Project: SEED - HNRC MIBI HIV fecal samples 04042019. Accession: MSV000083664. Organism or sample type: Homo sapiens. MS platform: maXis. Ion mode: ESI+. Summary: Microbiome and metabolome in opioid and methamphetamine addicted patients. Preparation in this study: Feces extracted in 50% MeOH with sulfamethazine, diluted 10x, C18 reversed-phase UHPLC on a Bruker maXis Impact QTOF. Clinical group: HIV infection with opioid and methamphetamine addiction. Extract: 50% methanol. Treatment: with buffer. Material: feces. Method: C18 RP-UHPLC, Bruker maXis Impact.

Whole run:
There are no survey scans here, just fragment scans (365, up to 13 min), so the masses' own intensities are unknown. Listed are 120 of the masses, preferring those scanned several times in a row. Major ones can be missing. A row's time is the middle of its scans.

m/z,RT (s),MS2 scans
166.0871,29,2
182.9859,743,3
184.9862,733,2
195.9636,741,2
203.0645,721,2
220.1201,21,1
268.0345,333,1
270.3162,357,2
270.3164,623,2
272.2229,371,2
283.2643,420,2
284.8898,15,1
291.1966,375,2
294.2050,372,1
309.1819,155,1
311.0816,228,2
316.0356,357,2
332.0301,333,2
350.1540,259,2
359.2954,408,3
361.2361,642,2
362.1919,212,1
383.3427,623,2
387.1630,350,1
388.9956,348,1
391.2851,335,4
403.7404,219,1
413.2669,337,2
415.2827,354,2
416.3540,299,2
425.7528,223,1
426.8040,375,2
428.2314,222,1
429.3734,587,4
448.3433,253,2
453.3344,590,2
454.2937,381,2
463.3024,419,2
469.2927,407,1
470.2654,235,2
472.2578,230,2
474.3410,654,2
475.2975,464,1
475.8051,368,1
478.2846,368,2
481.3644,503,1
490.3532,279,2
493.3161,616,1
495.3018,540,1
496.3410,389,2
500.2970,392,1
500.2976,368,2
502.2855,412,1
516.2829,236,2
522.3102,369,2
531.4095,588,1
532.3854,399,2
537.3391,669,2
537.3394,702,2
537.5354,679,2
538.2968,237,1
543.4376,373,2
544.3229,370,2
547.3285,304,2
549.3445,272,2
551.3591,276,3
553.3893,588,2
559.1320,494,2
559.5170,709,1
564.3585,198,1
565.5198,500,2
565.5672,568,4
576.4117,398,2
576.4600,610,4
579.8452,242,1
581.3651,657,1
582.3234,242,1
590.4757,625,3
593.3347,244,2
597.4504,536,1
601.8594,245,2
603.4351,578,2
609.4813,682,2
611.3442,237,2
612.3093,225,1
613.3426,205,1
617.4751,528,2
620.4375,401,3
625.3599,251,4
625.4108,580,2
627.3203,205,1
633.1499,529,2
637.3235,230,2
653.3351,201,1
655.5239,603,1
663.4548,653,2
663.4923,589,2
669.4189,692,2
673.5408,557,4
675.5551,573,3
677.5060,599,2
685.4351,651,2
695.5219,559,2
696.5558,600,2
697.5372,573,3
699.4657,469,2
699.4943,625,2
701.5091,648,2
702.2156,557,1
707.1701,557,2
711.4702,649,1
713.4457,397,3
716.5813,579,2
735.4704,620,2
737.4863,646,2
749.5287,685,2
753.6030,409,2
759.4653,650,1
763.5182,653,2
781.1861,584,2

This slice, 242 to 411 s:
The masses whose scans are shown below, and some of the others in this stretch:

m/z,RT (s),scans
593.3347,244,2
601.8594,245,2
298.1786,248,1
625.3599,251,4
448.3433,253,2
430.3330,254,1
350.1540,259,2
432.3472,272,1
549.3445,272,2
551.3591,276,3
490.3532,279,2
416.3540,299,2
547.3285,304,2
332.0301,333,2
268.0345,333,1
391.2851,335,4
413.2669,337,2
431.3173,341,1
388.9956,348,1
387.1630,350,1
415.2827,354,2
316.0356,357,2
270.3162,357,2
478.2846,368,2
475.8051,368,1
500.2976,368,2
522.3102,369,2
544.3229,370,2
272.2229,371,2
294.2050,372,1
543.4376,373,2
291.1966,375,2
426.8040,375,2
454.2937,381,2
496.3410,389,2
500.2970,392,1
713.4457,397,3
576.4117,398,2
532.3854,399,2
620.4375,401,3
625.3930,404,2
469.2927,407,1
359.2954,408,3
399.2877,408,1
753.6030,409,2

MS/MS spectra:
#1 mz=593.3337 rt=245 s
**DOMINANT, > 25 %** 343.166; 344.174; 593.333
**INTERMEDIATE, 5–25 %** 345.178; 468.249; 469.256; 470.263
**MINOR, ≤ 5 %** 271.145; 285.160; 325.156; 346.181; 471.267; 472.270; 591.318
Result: Ion C33H45N4O6+, likely [M+H]+ of C33H44N4O6; structure open. Likely class: Tetrapyrroles and derivatives.
Peaks: 343.166: C19H23N2O4+; 344.174: C19H24N2O4+•; 593.333: C33H45N4O6+ precursor
Possible structures for C33H44N4O6 [M+H]+ (probability): CCC1=C(C)C(=O)NC1CC1=NC(=Cc2[nH]c(CC3NC(=O)C(CC)C3C)c(C)c2CCC(=O)O)C(CCC(=O)O)=C1C (in silico), p=0.12; CCC=C(C)C(Cc1[nH]c(C=C2N=C(CC3NC(=O)C(C)=C3CC)C(C)=C2CCC(=O)O)c(CCC(=O)O)c1C)NC=O, p=0.04; something else, p=0.84

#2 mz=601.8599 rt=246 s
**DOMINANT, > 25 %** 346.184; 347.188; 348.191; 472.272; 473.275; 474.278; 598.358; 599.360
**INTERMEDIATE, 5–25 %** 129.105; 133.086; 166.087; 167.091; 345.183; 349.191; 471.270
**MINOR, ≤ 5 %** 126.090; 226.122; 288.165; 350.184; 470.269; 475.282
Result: Fragments with one fitting formula: 166.087 C9H12NO2+, 133.086 C6H13O3+. No formula scored well. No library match.

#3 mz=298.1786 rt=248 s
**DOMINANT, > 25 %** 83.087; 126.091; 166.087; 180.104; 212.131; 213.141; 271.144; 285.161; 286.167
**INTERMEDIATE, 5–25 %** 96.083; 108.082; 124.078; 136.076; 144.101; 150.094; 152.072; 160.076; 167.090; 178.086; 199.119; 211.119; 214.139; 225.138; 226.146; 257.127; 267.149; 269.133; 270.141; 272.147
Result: Fragments with one fitting formula: 166.087 C9H12NO2+, 152.072 C8H10NO2+, 136.076 C8H10NO+. No formula scored well. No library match.

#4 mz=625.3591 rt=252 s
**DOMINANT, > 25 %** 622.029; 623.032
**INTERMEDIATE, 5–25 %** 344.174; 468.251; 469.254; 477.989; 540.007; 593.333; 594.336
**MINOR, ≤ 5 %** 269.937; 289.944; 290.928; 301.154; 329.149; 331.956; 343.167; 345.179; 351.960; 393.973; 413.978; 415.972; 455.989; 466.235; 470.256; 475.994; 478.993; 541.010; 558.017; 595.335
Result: Ion formula C34H49N4O7+; adduct and structure open. This scan alone may not settle the call. Some main peaks are unassigned, so the spectrum may be mixed.

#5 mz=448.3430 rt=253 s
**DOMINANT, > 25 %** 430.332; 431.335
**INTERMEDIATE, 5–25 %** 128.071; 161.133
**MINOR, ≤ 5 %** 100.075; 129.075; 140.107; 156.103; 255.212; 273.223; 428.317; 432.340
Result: Ion formula C27H46NO4+; adduct and structure open.

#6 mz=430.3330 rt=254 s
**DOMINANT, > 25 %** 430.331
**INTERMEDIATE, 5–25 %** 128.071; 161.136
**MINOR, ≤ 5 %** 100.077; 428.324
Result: Tentative composition C27H44NO3+.
Peaks: 128.071: C6H10NO2+; 430.331: C27H44NO3+ precursor

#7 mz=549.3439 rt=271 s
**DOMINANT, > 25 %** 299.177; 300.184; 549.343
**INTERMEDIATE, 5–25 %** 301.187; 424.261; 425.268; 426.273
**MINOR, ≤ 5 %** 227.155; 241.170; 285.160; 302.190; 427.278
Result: Ion C32H45N4O4+, likely [M+H]+ of C32H44N4O4; structure open. Likely class: Tetrapyrroles and derivatives. This scan alone may not settle the call.
Peaks: 299.177: C18H23N2O2+; 300.184: C18H24N2O2+•; 424.261: C25H34N3O3+; 549.343: C32H45N4O4+ precursor

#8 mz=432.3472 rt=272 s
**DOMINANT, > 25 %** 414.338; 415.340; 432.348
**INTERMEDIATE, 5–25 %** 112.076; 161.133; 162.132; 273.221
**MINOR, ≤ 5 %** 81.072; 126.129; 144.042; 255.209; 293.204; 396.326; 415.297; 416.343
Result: Ion formula C27H46NO3+; adduct and structure open. This scan alone may not settle the call.
Peaks: 112.076: C6H10NO+; 161.133: C12H17+; 414.338: C27H44NO2+ (H2O lost); 432.348: C27H46NO3+ precursor

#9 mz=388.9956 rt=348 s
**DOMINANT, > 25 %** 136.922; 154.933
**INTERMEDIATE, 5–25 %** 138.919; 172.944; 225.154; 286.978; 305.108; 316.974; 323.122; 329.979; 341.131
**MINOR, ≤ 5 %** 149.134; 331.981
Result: Likely inorganic or metal-containing ion.

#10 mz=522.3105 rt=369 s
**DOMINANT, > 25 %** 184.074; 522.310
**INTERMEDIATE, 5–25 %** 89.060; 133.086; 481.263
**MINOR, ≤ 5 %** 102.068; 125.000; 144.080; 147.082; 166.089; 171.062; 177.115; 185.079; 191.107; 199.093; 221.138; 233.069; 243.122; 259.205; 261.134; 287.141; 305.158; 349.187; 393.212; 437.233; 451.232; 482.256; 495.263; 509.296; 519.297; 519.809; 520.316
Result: Fragments with one fitting formula: 133.086 C6H13O3+, 89.060 C4H9O2+. No formula scored well. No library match.

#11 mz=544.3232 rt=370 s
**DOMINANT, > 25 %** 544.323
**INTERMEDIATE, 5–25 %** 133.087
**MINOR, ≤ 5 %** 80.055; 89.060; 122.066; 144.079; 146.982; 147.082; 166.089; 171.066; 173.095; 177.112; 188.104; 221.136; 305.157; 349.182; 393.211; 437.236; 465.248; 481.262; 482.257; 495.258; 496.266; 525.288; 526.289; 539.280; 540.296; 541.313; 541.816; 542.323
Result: Fragments with one fitting formula: 171.066 C8H11O4+, 89.060 C4H9O2+. No formula scored well. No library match.

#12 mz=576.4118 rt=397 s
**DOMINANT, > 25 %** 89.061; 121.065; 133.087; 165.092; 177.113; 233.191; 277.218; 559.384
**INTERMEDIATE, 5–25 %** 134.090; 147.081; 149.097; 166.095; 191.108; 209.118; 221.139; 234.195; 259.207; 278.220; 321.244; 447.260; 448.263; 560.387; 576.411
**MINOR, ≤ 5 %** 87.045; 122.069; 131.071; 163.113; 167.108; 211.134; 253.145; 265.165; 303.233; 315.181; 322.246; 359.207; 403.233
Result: [M+NH4]+ of C30H54O9; best candidate, uncertain: Anapoe-X-114, CC(C)(C)CC(C)(C)c1ccc(OCCOCCOCCOCCOCCOCCOCCOCCO)cc1. Likely class: Benzene and substituted derivatives.
Peaks: 87.045: C4H7O2+; 89.061: C4H9O2+; 121.065: C8H9O+; 133.087: C6H13O3+; 147.081: C10H11O+; 149.097: C10H13O+; 165.092: C10H13O2+; 177.113: C8H17O4+; 191.108: C12H15O2+; 209.118: C12H17O3+; 221.139: C10H21O5+; 233.191: C16H25O+; 259.207: C18H27O+; 277.218: C18H29O2+; 447.260: C22H39O9+; 576.411: C30H58NO9+ precursor
Possible structures for C30H54O9 [M+NH4]+ (probability): Anapoe-X-114, CC(C)(C)CC(C)(C)c1ccc(OCCOCCOCCOCCOCCOCCOCCOCCO)cc1, p=0.59; something else, p=0.41

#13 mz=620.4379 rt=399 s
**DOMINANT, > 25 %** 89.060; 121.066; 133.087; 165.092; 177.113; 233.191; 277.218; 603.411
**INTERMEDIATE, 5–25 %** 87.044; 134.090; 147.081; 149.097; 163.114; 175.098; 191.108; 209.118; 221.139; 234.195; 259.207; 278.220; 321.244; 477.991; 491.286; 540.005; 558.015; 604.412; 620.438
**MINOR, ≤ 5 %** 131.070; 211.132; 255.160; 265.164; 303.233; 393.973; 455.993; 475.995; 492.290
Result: [M+NH4]+ of C32H58O10; best candidate, uncertain: Igepal CA, CC(C)(C)CC(C)(C)c1ccc(OCCOCCOCCOCCOCCOCCOCCOCCOCCO)cc1. Likely class: Benzene and substituted derivatives.
Peaks: 87.044: C4H7O2+; 89.060: C4H9O2+; 121.066: C8H9O+; 131.070: C6H11O3+; 133.087: C6H13O3+; 147.081: C10H11O+; 149.097: C10H13O+; 165.092: C10H13O2+; 175.098: C8H15O4+; 177.113: C8H17O4+; 191.108: C12H15O2+; 209.118: C12H17O3+; 221.139: C10H21O5+; 233.191: C16H25O+; 259.207: C18H27O+; 277.218: C18H29O2+; 303.233: C20H31O2+; 321.244: C20H33O3+; 491.286: C24H43O10+; 620.438: C32H62NO10+ precursor
Possible structures for C32H58O10 [M+NH4]+ (probability): Igepal CA, CC(C)(C)CC(C)(C)c1ccc(OCCOCCOCCOCCOCCOCCOCCOCCOCCO)cc1, p=0.56; CCCCCCCCc1ccc(OCCOCCOCCOCCOCCOCCOCCOCCOCCO)cc1, p=0.13; something else, p=0.31

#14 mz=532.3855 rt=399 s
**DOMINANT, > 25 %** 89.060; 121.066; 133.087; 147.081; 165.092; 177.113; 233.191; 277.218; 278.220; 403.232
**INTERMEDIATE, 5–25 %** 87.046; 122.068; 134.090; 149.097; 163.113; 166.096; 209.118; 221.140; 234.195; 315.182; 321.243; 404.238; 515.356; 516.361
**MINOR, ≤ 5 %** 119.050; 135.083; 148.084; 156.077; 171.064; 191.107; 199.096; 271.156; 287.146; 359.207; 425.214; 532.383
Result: [M+NH4]+ of C28H50O8, probably CC(C)(C)CC(C)(C)c1ccc(OCCOCCOCCOCCOCCOCCOCCO)cc1. Likely class: Benzene and substituted derivatives.
Peaks: 121.066: C8H9O+; 147.081: C10H11O+; 149.097: C10H13O+; 163.113: C11H15O+; 165.092: C10H13O2+; 191.107: C12H15O2+; 209.118: C12H17O3+; 233.191: C16H25O+ from *CCOc1ccc(C(C)(C)CC(C)(C)C)cc1; 277.218: C18H29O2+ from *CCOCCOc1ccc(C(C)(C)CC(C)(C)C)cc1; 315.182: C16H27O6+; 359.207: C18H31O7+; 532.383: C28H54NO8+ precursor
Possible structures for C28H50O8 [M+NH4]+ (probability): CC(C)(C)CC(C)(C)c1ccc(OCCOCCOCCOCCOCCOCCOCCO)cc1, p=0.76; something else, p=0.24

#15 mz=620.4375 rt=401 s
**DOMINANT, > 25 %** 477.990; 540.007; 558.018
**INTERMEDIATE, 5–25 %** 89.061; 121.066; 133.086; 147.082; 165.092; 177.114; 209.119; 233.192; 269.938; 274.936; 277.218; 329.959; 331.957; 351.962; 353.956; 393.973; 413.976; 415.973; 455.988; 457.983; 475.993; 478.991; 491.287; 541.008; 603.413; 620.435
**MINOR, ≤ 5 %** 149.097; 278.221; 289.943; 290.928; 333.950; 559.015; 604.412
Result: Ion formula C32H62NO10+; adduct and structure open. This scan alone may not settle the call. Some main peaks are unassigned, so the spectrum may be mixed.

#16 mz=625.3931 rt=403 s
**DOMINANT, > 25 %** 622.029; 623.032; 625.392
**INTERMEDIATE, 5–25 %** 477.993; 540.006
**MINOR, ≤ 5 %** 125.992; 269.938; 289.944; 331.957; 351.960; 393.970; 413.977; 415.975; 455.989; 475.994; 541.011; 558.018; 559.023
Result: Ion formula C32H58NaO10+; adduct and structure open. This ion alone may not settle the call. Some main peaks are unassigned, so the spectrum may be mixed.

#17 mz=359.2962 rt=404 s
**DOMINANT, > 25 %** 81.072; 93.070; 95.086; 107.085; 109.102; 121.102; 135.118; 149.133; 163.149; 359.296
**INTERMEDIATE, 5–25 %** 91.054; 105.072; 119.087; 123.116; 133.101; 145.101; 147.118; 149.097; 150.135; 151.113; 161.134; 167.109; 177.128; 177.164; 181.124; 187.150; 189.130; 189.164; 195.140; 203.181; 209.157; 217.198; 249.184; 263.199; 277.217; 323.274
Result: [M+H-H2O]+ of C24H40O3; best candidate, uncertain: Lithocholic acid, CC(CCC(=O)O)C1CCC2C3CCC4CC(O)CCC4(C)C3CCC12C. Likely class: Steroids and steroid derivatives.
Peaks: 91.054: C7H7+; 93.070: C7H9+; 95.086: C7H11+; 107.085: C8H11+; 109.102: C8H13+; 119.087: C9H11+; 121.102: C9H13+; 133.101: C10H13+; 135.118: C10H15+; 145.101: C11H13+; 147.118: C11H15+; 149.097: C10H13O+; 149.133: C11H17+; 151.113: C10H15O+; 163.149: C12H19+; 177.128: C12H17O+; 177.164: C13H21+; 181.124: C11H17O2+; 189.164: C14H21+; 195.140: C12H19O2+; 203.181: C15H23+; 277.217: C18H29O2+ (C6H10 lost); 323.274: C24H35+ (2 H2O lost); 359.296: C24H39O2+ precursor
Possible structures for C24H40O3 [M+H-H2O]+ (probability): Lithocholic acid, CC(CCC(=O)O)C1CCC2C3CCC4CC(O)CCC4(C)C3CCC12C, p=0.60; CC(CCC(=O)O)C1CCC2C3CCC4CCCC(O)C4(C)C3CCC12C, p=0.04; 7alpha-Hydroxy-5beta-cholan-24-oic Acid, CC(CCC(=O)O)C1CCC2C3C(O)CC4CCCCC4(C)C3CCC12C, p=0.03; something else, p=0.33

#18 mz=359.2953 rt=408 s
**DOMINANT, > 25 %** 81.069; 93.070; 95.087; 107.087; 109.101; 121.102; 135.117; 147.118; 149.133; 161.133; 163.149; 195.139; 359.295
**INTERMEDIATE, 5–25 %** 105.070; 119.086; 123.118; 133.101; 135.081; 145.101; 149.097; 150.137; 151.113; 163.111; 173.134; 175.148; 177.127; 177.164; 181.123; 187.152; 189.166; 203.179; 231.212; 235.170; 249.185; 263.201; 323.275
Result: [M+H-H2O]+ of C24H40O3; best candidate, uncertain: Lithocholic acid, CC(CCC(=O)O)C1CCC2C3CCC4CC(O)CCC4(C)C3CCC12C. Likely class: Steroids and steroid derivatives.
Peaks: 81.069: C6H9+; 93.070: C7H9+; 95.087: C7H11+; 105.070: C8H9+; 107.087: C8H11+; 109.101: C8H13+; 119.086: C9H11+; 121.102: C9H13+; 123.118: C9H15+; 133.101: C10H13+; 135.081: C9H11O+; 135.117: C10H15+; 145.101: C11H13+; 147.118: C11H15+; 149.097: C10H13O+; 149.133: C11H17+; 151.113: C10H15O+; 161.133: C12H17+; 163.149: C12H19+; 173.134: C13H17+; 177.127: C12H17O+; 177.164: C13H21+; 181.123: C11H17O2+; 195.139: C12H19O2+; 231.212: C17H27+; 235.170: C15H23O2+; 323.275: C24H35+ (2 H2O lost); 359.295: C24H39O2+ precursor
Possible structures for C24H40O3 [M+H-H2O]+ (probability): Lithocholic acid, CC(CCC(=O)O)C1CCC2C3CCC4CC(O)CCC4(C)C3CCC12C, p=0.60; CC(CCC(=O)O)C1CCC2C3CCC4CCCC(O)C4(C)C3CCC12C, p=0.04; 7alpha-Hydroxy-5beta-cholan-24-oic Acid, CC(CCC(=O)O)C1CCC2C3C(O)CC4CCCCC4(C)C3CCC12C, p=0.03; something else, p=0.33

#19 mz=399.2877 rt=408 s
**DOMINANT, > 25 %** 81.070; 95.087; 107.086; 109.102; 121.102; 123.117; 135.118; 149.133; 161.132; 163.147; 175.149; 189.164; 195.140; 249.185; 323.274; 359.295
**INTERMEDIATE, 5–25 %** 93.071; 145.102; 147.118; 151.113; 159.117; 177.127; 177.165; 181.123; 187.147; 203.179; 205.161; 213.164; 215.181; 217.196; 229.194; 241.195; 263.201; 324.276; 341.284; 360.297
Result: Elutes with scan 17, and the two masses fit one molecule, C24H40O3, as [M+H-H2O]+ there and [M+Na]+ here. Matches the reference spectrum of Lithocholic acid. Formula C24H40O3, ion [M+Na]+, structure CC(CCC(=O)O)C1CCC2C3CCC4CC(O)CCC4(C)C3CCC12C. Compound class: Lipids and lipid-like molecules > Steroids and steroid derivatives.
Peaks: 95.087: C7H11+; 107.086: C8H11+; 109.102: C8H13+; 121.102: C9H13+; 123.117: C9H15+; 135.118: C10H15+; 145.102: C11H13+; 147.118: C11H15+; 149.133: C11H17+; 151.113: C10H15O+; 161.132: C12H17+; 175.149: C13H19+; 177.165: C13H21+; 181.123: C11H17O2+; 189.164: C14H21+; 195.140: C12H19O2+; 213.164: C16H21+; 215.181: C16H23+; 217.196: C16H25+; 249.185: C16H25O2+; 263.201: C17H27O2+; 323.274: C24H35+; 341.284: C22H38NaO+ (C2H2O2 lost); 359.295: C24H39O2+ (HNaO lost)

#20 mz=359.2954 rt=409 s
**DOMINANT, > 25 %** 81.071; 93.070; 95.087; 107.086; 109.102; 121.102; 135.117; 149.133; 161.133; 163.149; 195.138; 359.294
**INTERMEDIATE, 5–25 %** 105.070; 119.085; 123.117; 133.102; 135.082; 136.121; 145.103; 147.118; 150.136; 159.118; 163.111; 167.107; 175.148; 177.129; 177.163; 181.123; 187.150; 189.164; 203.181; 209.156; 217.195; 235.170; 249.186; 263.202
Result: Comes out with scan 19, and the two masses fit one molecule, C24H40O3, as [M+Na]+ there and [M+H-H2O]+ here. [M+H-H2O]+ of C24H40O3; best candidate, uncertain: Lithocholic acid, CC(CCC(=O)O)C1CCC2C3CCC4CC(O)CCC4(C)C3CCC12C. Likely class: Steroids and steroid derivatives.
Peaks: 81.071: C6H9+; 93.070: C7H9+; 95.087: C7H11+; 105.070: C8H9+; 107.086: C8H11+; 109.102: C8H13+; 119.085: C9H11+; 121.102: C9H13+; 123.117: C9H15+; 133.102: C10H13+; 135.117: C10H15+; 147.118: C11H15+; 149.133: C11H17+; 159.118: C12H15+; 161.133: C12H17+; 163.149: C12H19+; 167.107: C10H15O2+; 175.148: C13H19+; 177.129: C12H17O+; 181.123: C11H17O2+; 187.150: C14H19+; 189.164: C14H21+; 195.138: C12H19O2+; 203.181: C15H23+; 217.195: C16H25+; 235.170: C15H23O2+; 249.186: C16H25O2+; 263.202: C17H27O2+ (C7H12 lost); 359.294: C24H39O2+ precursor
Possible structures for C24H40O3 [M+H-H2O]+ (probability): Lithocholic acid, CC(CCC(=O)O)C1CCC2C3CCC4CC(O)CCC4(C)C3CCC12C, p=0.60; CC(CCC(=O)O)C1CCC2C3CCC4CCCC(O)C4(C)C3CCC12C, p=0.04; 7alpha-Hydroxy-5beta-cholan-24-oic Acid, CC(CCC(=O)O)C1CCC2C3C(O)CC4CCCCC4(C)C3CCC12C, p=0.03; something else, p=0.33

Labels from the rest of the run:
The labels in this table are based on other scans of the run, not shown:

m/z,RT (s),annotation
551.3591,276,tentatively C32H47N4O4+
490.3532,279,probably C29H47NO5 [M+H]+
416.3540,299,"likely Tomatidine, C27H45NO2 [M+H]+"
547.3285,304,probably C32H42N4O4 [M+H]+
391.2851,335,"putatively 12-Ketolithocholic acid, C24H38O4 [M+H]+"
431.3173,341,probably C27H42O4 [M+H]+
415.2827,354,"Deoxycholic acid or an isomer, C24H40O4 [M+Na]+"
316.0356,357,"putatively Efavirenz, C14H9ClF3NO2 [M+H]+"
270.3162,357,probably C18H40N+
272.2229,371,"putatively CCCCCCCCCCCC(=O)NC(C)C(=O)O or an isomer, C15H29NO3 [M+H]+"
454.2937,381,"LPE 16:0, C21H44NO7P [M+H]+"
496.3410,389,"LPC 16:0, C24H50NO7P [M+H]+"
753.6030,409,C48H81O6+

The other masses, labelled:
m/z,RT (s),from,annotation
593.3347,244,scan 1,probably C33H44N4O6 [M+H]+
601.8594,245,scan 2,unknown
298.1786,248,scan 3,unknown
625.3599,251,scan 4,probably C34H49N4O7+ (the spectrum may be mixed)
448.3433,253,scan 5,probably C27H46NO4+
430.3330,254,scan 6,tentatively C27H44NO3+
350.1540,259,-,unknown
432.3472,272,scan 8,probably C27H46NO3+
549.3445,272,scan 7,probably C32H44N4O4 [M+H]+
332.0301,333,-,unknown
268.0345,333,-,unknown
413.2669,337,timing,probably [M+Na]+ of the molecule that gives 391.2851 (putatively 12-Ketolithocholic acid)
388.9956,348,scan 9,probably an inorganic or metal-containing ion
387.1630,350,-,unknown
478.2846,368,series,"probably an ethoxylated polymer, one of a series with steps of C2H4O"
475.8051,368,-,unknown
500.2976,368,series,"probably an ethoxylated polymer, one of a series with steps of C2H4O"
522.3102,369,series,"probably an ethoxylated polymer, one of a series with steps of C2H4O"
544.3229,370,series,"probably an ethoxylated polymer, one of a series with steps of C2H4O"
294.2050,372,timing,probably [M+Na]+ of the molecule that gives 272.2229 (putatively CCCCCCCCCCCC(=O)NC(C)C(=O)O or an isomer)
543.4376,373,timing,probably [2M+H]+ of the molecule that gives 272.2229 (putatively CCCCCCCCCCCC(=O)NC(C)C(=O)O or an isomer)
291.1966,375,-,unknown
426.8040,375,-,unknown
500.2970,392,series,"probably an ethoxylated polymer, one of a series with steps of C2H4O"
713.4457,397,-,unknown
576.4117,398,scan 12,"tentatively Anapoe-X-114, C30H54O9 [M+NH4]+, usually a lab contaminant"
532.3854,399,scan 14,"likely CC(C)(C)CC(C)(C)c1ccc(OCCOCCOCCOCCOCCOCCOCCO)cc1, C28H50O8 [M+NH4]+, usually a lab contaminant"
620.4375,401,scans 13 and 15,"tentatively Igepal CA, C32H58O10 [M+NH4]+, usually a lab contaminant"
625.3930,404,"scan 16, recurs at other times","probably C32H58NaO10+ (the spectrum may be mixed) (perhaps background, or a peak's tail)"
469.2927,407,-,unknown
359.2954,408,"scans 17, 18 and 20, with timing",probably [M+H-H2O]+ of the molecule that gives 399.2877 (putatively Lithocholic acid)
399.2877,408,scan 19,"putatively Lithocholic acid, C24H40O3 [M+Na]+"

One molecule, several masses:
- At 335 s, 2 masses probably come from one molecule, putatively 12-Ketolithocholic acid (C24H38O4): 391.2851 [M+H]+ and 413.2669 [M+Na]+.
- At 371 s, 3 masses probably come from one molecule, putatively CCCCCCCCCCCC(=O)NC(C)C(=O)O or an isomer (C15H29NO3): 272.2229 [M+H]+, 294.2050 [M+Na]+ and 543.4376 [2M+H]+.
- At 408 s, 2 masses probably come from one molecule, putatively Lithocholic acid (C24H40O3): 399.2877 [M+Na]+ and 359.2954 [M+H-H2O]+.